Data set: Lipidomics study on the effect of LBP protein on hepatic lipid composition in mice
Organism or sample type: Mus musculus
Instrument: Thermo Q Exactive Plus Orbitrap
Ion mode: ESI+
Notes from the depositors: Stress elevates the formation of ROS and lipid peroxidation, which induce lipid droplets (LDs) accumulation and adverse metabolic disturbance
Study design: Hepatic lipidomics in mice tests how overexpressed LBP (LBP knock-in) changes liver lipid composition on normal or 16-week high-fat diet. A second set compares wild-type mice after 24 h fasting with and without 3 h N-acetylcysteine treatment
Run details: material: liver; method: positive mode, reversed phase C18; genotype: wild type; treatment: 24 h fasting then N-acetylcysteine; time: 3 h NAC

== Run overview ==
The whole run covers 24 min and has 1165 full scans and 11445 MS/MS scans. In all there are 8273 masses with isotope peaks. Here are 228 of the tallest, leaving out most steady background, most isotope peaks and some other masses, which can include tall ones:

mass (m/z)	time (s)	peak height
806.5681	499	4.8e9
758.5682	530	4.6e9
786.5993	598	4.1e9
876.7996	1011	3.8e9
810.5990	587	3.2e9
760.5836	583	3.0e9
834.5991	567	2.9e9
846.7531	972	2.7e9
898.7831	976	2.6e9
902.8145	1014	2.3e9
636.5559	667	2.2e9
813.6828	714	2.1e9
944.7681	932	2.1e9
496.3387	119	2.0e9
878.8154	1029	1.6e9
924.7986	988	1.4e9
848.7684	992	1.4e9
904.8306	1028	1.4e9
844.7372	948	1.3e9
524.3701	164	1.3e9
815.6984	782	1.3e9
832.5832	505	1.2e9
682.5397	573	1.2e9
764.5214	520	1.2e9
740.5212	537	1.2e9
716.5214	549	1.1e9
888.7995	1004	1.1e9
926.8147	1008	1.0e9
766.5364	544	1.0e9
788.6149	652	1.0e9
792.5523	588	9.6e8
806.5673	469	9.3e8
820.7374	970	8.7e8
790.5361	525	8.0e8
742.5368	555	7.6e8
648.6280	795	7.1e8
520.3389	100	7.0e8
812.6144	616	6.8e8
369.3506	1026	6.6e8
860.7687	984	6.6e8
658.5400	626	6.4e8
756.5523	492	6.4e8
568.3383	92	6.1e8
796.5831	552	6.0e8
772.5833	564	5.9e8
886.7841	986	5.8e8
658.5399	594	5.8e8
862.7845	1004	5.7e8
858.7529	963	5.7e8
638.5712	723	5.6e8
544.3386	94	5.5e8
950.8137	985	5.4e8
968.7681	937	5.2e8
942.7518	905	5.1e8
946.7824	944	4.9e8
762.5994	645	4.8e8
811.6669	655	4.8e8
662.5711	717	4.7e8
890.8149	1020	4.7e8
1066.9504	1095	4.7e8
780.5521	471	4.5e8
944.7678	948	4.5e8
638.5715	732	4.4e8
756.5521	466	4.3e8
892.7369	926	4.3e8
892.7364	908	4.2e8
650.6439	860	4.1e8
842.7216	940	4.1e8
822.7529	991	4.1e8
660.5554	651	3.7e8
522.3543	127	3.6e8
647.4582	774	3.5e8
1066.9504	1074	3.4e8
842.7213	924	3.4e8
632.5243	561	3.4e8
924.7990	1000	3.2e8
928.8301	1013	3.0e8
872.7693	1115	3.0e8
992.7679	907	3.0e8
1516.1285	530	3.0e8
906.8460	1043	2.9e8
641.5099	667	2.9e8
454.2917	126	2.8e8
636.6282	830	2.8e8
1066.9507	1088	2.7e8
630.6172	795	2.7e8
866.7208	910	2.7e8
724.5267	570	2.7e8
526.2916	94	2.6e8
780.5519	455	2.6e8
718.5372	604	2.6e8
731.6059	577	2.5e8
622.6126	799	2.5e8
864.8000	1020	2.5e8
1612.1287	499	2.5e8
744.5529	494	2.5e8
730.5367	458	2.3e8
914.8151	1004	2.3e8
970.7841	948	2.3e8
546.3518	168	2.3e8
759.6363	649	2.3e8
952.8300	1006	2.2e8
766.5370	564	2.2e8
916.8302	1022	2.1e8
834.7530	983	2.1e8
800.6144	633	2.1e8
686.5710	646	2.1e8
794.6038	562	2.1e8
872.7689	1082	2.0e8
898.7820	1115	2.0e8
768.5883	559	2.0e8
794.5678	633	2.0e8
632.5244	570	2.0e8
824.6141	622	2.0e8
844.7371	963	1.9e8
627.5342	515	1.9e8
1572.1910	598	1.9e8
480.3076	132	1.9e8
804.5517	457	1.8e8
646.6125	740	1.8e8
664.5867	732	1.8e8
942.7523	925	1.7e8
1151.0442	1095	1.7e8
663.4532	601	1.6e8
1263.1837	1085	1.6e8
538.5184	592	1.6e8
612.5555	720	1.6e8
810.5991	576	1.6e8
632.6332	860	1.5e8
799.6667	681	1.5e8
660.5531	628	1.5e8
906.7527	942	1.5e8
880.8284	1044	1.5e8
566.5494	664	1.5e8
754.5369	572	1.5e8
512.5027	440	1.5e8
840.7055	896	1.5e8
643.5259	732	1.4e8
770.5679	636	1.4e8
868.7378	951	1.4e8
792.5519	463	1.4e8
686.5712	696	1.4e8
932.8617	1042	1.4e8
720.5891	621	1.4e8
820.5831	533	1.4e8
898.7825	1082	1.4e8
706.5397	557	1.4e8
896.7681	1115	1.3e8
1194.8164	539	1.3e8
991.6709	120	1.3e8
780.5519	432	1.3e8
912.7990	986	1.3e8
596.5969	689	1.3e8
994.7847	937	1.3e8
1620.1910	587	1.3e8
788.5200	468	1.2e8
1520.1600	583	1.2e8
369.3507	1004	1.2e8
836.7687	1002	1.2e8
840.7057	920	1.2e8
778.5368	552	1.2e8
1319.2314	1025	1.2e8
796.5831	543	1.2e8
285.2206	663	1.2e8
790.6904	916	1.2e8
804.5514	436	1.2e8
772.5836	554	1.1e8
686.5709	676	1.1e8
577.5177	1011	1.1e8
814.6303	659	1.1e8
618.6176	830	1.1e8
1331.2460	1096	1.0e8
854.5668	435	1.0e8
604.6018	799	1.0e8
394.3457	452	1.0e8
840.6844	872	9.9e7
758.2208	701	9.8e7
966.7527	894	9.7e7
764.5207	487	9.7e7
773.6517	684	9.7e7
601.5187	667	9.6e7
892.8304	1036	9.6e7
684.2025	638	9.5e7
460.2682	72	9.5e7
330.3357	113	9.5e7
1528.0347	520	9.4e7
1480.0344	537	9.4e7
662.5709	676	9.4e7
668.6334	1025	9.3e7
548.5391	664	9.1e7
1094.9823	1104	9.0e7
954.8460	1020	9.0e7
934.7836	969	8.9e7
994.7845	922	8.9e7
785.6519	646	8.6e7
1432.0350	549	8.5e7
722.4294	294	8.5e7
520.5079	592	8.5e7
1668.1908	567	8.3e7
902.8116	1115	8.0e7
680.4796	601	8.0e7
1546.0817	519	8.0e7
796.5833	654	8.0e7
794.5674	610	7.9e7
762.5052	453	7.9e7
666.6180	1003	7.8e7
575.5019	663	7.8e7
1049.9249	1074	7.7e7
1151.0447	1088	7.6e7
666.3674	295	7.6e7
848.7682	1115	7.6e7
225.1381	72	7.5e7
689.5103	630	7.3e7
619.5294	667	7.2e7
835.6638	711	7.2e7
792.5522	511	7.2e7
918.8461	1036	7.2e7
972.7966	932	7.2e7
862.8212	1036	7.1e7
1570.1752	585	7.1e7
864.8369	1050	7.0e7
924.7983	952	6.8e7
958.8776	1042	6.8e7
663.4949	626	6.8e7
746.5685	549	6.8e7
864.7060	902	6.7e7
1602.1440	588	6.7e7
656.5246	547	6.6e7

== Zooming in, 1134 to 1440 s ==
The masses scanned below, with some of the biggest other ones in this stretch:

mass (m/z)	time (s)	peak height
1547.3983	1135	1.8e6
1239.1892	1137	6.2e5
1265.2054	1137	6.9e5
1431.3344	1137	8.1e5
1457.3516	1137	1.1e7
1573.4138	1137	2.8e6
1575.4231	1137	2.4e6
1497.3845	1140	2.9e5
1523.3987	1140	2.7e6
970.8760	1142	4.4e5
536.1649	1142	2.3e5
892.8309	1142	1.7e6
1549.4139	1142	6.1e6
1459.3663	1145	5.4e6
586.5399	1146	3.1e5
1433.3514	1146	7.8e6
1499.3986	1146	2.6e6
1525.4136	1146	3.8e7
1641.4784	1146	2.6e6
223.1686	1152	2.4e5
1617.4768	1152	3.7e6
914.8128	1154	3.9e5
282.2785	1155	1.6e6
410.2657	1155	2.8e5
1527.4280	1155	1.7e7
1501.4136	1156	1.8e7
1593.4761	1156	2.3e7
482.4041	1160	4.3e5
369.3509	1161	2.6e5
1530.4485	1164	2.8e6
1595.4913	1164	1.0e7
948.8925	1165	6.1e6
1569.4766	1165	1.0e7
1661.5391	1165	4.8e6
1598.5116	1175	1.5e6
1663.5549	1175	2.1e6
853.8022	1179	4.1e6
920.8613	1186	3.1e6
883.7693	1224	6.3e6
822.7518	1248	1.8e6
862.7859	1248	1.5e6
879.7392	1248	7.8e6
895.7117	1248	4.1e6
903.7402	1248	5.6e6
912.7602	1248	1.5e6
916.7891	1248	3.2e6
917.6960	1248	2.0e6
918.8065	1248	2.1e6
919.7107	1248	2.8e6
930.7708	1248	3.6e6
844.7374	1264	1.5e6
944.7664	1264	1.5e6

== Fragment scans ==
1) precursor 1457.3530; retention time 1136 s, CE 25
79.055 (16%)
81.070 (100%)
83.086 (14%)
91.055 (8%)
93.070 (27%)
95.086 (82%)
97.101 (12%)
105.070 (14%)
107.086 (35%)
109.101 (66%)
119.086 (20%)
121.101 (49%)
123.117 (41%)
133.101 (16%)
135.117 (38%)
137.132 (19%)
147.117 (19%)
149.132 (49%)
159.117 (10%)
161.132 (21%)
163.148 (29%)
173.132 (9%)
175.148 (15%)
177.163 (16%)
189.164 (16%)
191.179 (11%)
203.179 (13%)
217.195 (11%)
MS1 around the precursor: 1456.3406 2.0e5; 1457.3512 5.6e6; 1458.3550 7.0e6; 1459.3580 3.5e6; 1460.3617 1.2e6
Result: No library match. No confident formula. Low-mass fragments fit 173.132 C13H17+, 163.148 C12H19+, 161.132 C12H17+, 159.117 C12H15+, 149.132 C11H17+, 147.117 C11H15+, 137.132 C10H17+, 135.117 C10H15+, 133.101 C10H13+, 123.117 C9H15+, 121.101 C9H13+, 119.086 C9H11+, 109.101 C8H13+, 107.086 C8H11+, 105.070 C8H9+, 97.101 C7H13+, 95.086 C7H11+, 93.070 C7H9+, 91.055 C7H7+, 83.086 C6H11+, 81.070 C6H9+, 79.055 C6H7+.

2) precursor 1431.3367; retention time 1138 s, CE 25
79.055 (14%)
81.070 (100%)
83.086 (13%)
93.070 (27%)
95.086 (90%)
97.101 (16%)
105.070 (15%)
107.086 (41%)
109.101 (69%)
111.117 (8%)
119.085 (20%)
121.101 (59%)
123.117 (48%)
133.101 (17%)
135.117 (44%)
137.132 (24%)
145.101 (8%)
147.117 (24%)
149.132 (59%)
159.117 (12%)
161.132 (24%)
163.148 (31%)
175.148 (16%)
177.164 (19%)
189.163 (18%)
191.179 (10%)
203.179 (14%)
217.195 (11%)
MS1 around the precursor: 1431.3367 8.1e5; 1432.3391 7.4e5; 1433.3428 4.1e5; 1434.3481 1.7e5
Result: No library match. No confident formula. Low-mass fragments fit 163.148 C12H19+, 161.132 C12H17+, 159.117 C12H15+, 149.132 C11H17+, 147.117 C11H15+, 145.101 C11H13+, 137.132 C10H17+, 135.117 C10H15+, 133.101 C10H13+, 123.117 C9H15+, 121.101 C9H13+, 119.085 C9H11+, 111.117 C8H15+, 109.101 C8H13+, 107.086 C8H11+, 105.070 C8H9+, 97.101 C7H13+, 95.086 C7H11+, 93.070 C7H9+, 83.086 C6H11+, 81.070 C6H9+, 79.055 C6H7+.

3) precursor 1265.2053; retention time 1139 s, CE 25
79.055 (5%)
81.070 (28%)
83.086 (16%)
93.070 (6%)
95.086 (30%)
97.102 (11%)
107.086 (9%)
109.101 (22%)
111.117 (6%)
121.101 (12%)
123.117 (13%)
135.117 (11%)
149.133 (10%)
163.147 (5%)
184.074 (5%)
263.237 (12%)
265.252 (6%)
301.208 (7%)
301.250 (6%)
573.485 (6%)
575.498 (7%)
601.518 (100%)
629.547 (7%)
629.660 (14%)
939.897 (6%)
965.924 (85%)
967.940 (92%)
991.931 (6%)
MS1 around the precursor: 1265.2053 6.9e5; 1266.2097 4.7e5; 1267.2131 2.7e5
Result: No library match. No confident formula. Low-mass fragments fit 149.133 C11H17+, 135.117 C10H15+, 123.117 C9H15+, 121.101 C9H13+, 111.117 C8H15+, 109.101 C8H13+, 107.086 C8H11+, 97.102 C7H13+, 95.086 C7H11+, 93.070 C7H9+, 83.086 C6H11+, 81.070 C6H9+, 79.055 C6H7+.

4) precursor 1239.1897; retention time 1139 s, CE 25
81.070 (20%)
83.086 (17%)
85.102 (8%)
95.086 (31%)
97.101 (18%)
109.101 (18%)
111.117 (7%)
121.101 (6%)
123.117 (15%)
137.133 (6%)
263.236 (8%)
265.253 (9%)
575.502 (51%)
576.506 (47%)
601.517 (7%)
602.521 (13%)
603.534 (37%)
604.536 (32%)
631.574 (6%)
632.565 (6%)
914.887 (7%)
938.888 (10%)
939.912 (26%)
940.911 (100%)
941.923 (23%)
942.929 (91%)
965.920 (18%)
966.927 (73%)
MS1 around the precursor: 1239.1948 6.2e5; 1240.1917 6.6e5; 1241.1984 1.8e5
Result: Ion formula probably C81H156NO6+. Confidence 0.56.
Annotated peaks:
966.927: C64H120NO4+
965.920: C64H119NO4+•
940.911: C62H118NO4+
939.912: C63H119O4+
938.888: C62H116NO4+
265.253: C18H33O+
263.236: C18H31O+
137.133: C10H17+
123.117: C9H15+
121.101: C9H13+
111.117: C8H15+
109.101: C8H13+
97.101: C7H13+
95.086: C7H11+
85.102: C6H13+
83.086: C6H11+
81.070: C6H9+

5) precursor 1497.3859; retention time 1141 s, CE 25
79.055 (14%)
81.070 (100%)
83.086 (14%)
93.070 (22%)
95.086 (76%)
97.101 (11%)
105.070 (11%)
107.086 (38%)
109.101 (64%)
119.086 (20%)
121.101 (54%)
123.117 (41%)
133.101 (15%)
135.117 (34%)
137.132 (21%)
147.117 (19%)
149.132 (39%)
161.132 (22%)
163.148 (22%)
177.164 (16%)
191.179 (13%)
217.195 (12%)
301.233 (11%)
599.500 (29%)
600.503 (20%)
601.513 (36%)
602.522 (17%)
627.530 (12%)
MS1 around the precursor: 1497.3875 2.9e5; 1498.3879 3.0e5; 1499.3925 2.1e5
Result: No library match. No confident formula. Low-mass fragments fit 163.148 C12H19+, 147.117 C11H15+, 137.132 C10H17+, 135.117 C10H15+, 133.101 C10H13+, 123.117 C9H15+, 121.101 C9H13+, 119.086 C9H11+, 109.101 C8H13+, 107.086 C8H11+, 105.070 C8H9+, 97.101 C7H13+, 95.086 C7H11+, 93.070 C7H9+, 83.086 C6H11+, 81.070 C6H9+, 79.055 C6H7+.

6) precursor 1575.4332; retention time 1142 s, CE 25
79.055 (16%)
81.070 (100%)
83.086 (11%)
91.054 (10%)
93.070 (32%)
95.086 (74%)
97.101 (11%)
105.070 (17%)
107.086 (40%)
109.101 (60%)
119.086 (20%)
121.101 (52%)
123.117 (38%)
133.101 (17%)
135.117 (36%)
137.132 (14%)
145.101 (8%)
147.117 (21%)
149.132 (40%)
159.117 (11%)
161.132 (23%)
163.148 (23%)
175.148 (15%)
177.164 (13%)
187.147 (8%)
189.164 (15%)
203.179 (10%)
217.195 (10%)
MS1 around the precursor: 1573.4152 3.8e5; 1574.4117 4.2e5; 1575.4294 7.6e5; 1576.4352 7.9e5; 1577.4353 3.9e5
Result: Ion formula probably C98H192NO12+.
Annotated peaks:
217.195: C16H25+
189.164: C14H21+
177.164: C13H21+
175.148: C13H19+
163.148: C12H19+
161.132: C12H17+
159.117: C12H15+
149.132: C11H17+
147.117: C11H15+
145.101: C11H13+
137.132: C10H17+
135.117: C10H15+
133.101: C10H13+
123.117: C9H15+
121.101: C9H13+
119.086: C9H11+
109.101: C8H13+
107.086: C8H11+
105.070: C8H9+
97.101: C7H13+
95.086: C7H11+
93.070: C7H9+
91.054: C7H7+
83.086: C6H11+
81.070: C6H9+
79.055: C6H7+

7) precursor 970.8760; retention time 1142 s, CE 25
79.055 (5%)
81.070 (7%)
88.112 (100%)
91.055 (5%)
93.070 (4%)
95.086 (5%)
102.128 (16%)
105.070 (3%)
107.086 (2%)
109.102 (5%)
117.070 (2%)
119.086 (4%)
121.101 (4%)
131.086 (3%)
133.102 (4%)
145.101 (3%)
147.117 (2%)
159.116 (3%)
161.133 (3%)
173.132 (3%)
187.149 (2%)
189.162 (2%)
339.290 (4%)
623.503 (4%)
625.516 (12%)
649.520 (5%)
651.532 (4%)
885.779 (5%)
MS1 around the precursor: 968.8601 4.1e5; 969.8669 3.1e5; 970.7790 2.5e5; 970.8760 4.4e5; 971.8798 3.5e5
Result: Ion formula probably C60H117NNaO6+. This ion alone may not settle the call. Confidence 0.80.
Annotated peaks:
339.290: C21H39O3+
133.102: C10H13+
121.101: C9H13+
119.086: C9H11+
109.102: C8H13+
102.128: C6H16N+
95.086: C7H11+
91.055: C7H7+
88.112: C5H14N+
81.070: C6H9+
79.055: C6H7+

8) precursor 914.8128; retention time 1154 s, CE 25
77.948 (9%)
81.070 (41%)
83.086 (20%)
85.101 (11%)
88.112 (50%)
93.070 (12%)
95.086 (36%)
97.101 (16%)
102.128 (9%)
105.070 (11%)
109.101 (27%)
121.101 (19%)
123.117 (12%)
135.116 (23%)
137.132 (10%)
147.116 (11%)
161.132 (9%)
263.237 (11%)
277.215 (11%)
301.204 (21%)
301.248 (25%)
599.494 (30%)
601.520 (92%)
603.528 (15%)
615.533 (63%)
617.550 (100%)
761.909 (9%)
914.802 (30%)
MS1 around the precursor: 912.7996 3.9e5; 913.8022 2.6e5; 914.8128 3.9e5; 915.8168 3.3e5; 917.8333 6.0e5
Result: Composition C58H108NO6+; not identified further. Confidence 1.00. Likely class: Glycerolipids.
Annotated peaks:
617.550: C40H73O4+
601.520: C39H69O4+
599.494: C38H65NO4+•
301.204: C19H27NO2+•
263.237: C18H31O+
137.132: C10H17+
135.116: C10H15+
123.117: C9H15+
121.101: C9H13+
109.101: C8H13+
105.070: C8H9+
97.101: C7H13+
95.086: C7H11+
93.070: C7H9+
85.101: C6H13+
83.086: C6H11+
81.070: C6H9+

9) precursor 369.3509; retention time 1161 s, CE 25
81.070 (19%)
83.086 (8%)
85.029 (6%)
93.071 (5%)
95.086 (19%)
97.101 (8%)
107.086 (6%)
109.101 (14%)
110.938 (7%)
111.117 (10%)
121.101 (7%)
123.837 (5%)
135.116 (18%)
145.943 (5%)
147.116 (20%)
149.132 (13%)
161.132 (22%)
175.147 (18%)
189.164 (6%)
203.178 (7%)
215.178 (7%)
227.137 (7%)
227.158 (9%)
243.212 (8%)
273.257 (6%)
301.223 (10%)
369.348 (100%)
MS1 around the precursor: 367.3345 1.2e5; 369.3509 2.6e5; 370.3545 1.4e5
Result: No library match. No confident formula. Low-mass fragments fit 135.116 C10H15+, 121.101 C9H13+, 111.117 C8H15+, 109.101 C8H13+, 107.086 C8H11+, 97.101 C7H13+, 95.086 C7H11+, 93.071 C7H9+, 85.029 C4H5O2+, 83.086 C6H11+, 81.070 C6H9+.

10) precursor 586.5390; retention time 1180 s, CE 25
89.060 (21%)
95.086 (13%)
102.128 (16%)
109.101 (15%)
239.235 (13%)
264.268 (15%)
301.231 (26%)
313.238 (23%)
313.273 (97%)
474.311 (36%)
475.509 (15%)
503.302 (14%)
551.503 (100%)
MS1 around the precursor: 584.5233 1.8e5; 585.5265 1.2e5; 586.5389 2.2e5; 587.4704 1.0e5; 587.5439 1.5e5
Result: Composition C35H72NO5+; not identified further. Confidence 0.99. Likely class: Glycerolipids.
Annotated peaks:
551.503: C35H67O4+ (H2O + NH3 lost)
313.273: C19H37O3+
313.238: C18H33O4+
264.268: C18H34N+
109.101: C8H13+
95.086: C7H11+

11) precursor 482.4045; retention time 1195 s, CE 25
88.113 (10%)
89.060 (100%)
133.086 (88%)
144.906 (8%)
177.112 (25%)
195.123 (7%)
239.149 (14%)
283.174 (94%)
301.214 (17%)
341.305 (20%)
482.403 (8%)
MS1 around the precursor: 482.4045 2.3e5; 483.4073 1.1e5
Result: Ion C25H56NO7+, likely [M+NH4]+ of C25H52O7; structure open. Confidence 0.92. Likely class: Organooxygen compounds.
Possible structures for C25H52O7 [M+NH4]+ (probability):
CCCCCCCCCCCCCOCCOCCOCCOCCOCCOCCO, p=0.28
CCCCCCCCCCCC(C)OCCOCCOCCOCCOCCOCCO (in silico), p=0.06
not listed, p=0.66
Annotated peaks:
482.403: precursor
283.174: C12H27O7+
239.149: C10H23O6+
195.123: C8H19O5+

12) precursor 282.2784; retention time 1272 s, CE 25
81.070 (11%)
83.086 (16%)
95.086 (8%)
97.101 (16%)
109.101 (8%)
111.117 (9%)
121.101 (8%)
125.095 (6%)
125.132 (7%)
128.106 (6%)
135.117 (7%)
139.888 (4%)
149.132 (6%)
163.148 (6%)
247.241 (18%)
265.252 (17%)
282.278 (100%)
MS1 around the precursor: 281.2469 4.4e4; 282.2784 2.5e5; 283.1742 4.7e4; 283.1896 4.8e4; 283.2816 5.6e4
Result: Composition C18H36NO+; not identified further. Confidence 1.00. Likely class: Fatty Acyls.
Annotated peaks:
282.278: precursor
265.252: C18H33O+ (NH3 lost)
149.132: C11H17+
135.117: C10H15+
128.106: C7H14NO+
125.132: C9H17+
121.101: C9H13+
111.117: C8H15+
109.101: C8H13+
97.101: C7H13+
95.086: C7H11+
83.086: C6H11+
81.070: C6H9+

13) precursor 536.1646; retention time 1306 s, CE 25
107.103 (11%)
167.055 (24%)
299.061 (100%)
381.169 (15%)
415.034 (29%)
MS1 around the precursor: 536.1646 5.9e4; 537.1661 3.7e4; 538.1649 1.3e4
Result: Reads as siloxane background ion. A better scan would help confirm this. Confidence 0.93.

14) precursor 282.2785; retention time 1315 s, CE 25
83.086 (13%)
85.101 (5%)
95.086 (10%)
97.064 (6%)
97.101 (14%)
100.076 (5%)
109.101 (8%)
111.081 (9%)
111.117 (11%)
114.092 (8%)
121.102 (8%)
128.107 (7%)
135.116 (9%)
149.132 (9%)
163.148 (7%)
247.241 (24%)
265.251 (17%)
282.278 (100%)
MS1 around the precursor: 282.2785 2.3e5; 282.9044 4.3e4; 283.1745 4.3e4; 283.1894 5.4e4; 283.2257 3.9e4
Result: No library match. No confident formula. Low-mass fragments fit 114.092 C6H12NO+, 111.117 C8H15+, 111.081 C7H11O+, 109.101 C8H13+, 100.076 C5H10NO+, 97.101 C7H13+, 95.086 C7H11+, 85.101 C6H13+, 83.086 C6H11+.

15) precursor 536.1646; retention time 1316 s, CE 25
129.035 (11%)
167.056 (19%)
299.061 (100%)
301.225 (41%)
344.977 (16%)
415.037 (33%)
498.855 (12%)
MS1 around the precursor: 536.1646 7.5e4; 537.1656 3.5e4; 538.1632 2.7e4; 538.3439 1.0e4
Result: Reads as siloxane background ion. Confidence 0.95.

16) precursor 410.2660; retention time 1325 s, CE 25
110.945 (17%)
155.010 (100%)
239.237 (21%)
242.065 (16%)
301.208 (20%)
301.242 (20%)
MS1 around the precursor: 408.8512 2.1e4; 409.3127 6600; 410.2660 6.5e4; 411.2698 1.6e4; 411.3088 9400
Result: Ion C19H41NO6P+, likely [M+NH4]+ of C19H37O6P; structure open. A better scan would help confirm this. Confidence 0.79.
Possible structures for C19H37O6P [M+NH4]+ (probability):
CPA(16:0/0:0), CCCCCCCCCCCCCCCC(=O)OCC1COP(=O)(O)O1, p=0.33
not listed, p=0.67
Annotated peaks:
239.237: C16H31O+
155.010: C3H8O5P+

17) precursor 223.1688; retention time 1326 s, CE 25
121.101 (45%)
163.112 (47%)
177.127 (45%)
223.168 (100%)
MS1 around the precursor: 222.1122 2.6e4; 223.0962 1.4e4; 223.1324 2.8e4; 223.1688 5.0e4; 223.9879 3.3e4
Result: Composition C14H23O2+; not identified further. Confidence 0.97.
Annotated peaks:
223.168: precursor
177.127: C12H17O+ (C2H6O lost)
163.112: C11H15O+ (C3H8O lost)
121.101: C9H13+

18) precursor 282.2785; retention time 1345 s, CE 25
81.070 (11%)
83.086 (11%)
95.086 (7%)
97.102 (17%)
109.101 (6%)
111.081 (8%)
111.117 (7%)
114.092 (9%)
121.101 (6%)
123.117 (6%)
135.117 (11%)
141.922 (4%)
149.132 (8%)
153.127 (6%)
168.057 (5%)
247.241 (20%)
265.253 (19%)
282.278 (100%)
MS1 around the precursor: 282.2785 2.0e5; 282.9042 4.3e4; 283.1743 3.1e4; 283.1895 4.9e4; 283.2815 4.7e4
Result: Tentative: FA 18:1 amide (C18H35NO, [M+H]+).
Annotated peaks:
282.278: precursor
265.253: C18H33O+ (NH3 lost)
247.241: C18H31+ (H2O + NH3 lost)
149.132: C11H17+
135.117: C10H15+
114.092: C6H12NO+
111.117: C8H15+
97.102: C7H13+
95.086: C7H11+
83.086: C6H11+

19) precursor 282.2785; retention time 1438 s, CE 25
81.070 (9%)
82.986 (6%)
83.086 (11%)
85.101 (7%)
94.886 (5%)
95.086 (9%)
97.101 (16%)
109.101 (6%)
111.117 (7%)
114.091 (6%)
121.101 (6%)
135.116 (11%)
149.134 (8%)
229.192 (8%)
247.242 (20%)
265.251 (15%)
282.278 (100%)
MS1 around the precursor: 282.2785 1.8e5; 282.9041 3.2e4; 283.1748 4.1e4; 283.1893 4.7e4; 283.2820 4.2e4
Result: Tentatively the lipid FA 18:1 amide (C18H35NO, [M+H]+). Confidence 0.56.
Annotated peaks:
282.278: precursor
247.242: C18H31+ (H2O + NH3 lost)
149.134: C11H17+
135.116: C10H15+
121.101: C9H13+
114.091: C6H12NO+
111.117: C8H15+
109.101: C8H13+
97.101: C7H13+
95.086: C7H11+
85.101: C6H13+
83.086: C6H11+
81.070: C6H9+

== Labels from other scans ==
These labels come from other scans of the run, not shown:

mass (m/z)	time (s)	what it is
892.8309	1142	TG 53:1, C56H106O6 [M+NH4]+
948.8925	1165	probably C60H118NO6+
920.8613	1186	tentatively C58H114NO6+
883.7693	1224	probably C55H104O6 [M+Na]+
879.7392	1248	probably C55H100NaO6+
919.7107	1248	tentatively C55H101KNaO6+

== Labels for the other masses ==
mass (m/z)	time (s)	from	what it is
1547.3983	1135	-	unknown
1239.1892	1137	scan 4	tentatively C81H156NO6+
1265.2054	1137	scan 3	unknown
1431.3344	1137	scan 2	unknown
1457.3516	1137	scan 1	unknown
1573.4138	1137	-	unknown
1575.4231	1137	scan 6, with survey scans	probably an isotope peak of 1573.4138, and not the ion that its scan alone suggests
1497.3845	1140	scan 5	unknown
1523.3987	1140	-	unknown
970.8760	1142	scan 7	tentatively C60H117NNaO6+
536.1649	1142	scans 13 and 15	probably a siloxane background ion
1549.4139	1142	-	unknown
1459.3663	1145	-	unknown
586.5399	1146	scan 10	C35H72NO5+
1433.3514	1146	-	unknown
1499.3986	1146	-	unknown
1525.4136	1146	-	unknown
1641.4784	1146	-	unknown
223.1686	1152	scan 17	C14H23O2+
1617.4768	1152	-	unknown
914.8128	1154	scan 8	C58H108NO6+
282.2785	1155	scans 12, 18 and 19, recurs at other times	tentatively FA 18:1 amide or an isomer, C18H35NO [M+H]+, usually a lab contaminant (perhaps background, or a peak's tail)
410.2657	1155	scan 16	probably C19H37O6P [M+NH4]+
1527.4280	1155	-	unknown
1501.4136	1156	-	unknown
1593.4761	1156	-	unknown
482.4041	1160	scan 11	probably C25H52O7 [M+NH4]+
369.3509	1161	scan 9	unknown
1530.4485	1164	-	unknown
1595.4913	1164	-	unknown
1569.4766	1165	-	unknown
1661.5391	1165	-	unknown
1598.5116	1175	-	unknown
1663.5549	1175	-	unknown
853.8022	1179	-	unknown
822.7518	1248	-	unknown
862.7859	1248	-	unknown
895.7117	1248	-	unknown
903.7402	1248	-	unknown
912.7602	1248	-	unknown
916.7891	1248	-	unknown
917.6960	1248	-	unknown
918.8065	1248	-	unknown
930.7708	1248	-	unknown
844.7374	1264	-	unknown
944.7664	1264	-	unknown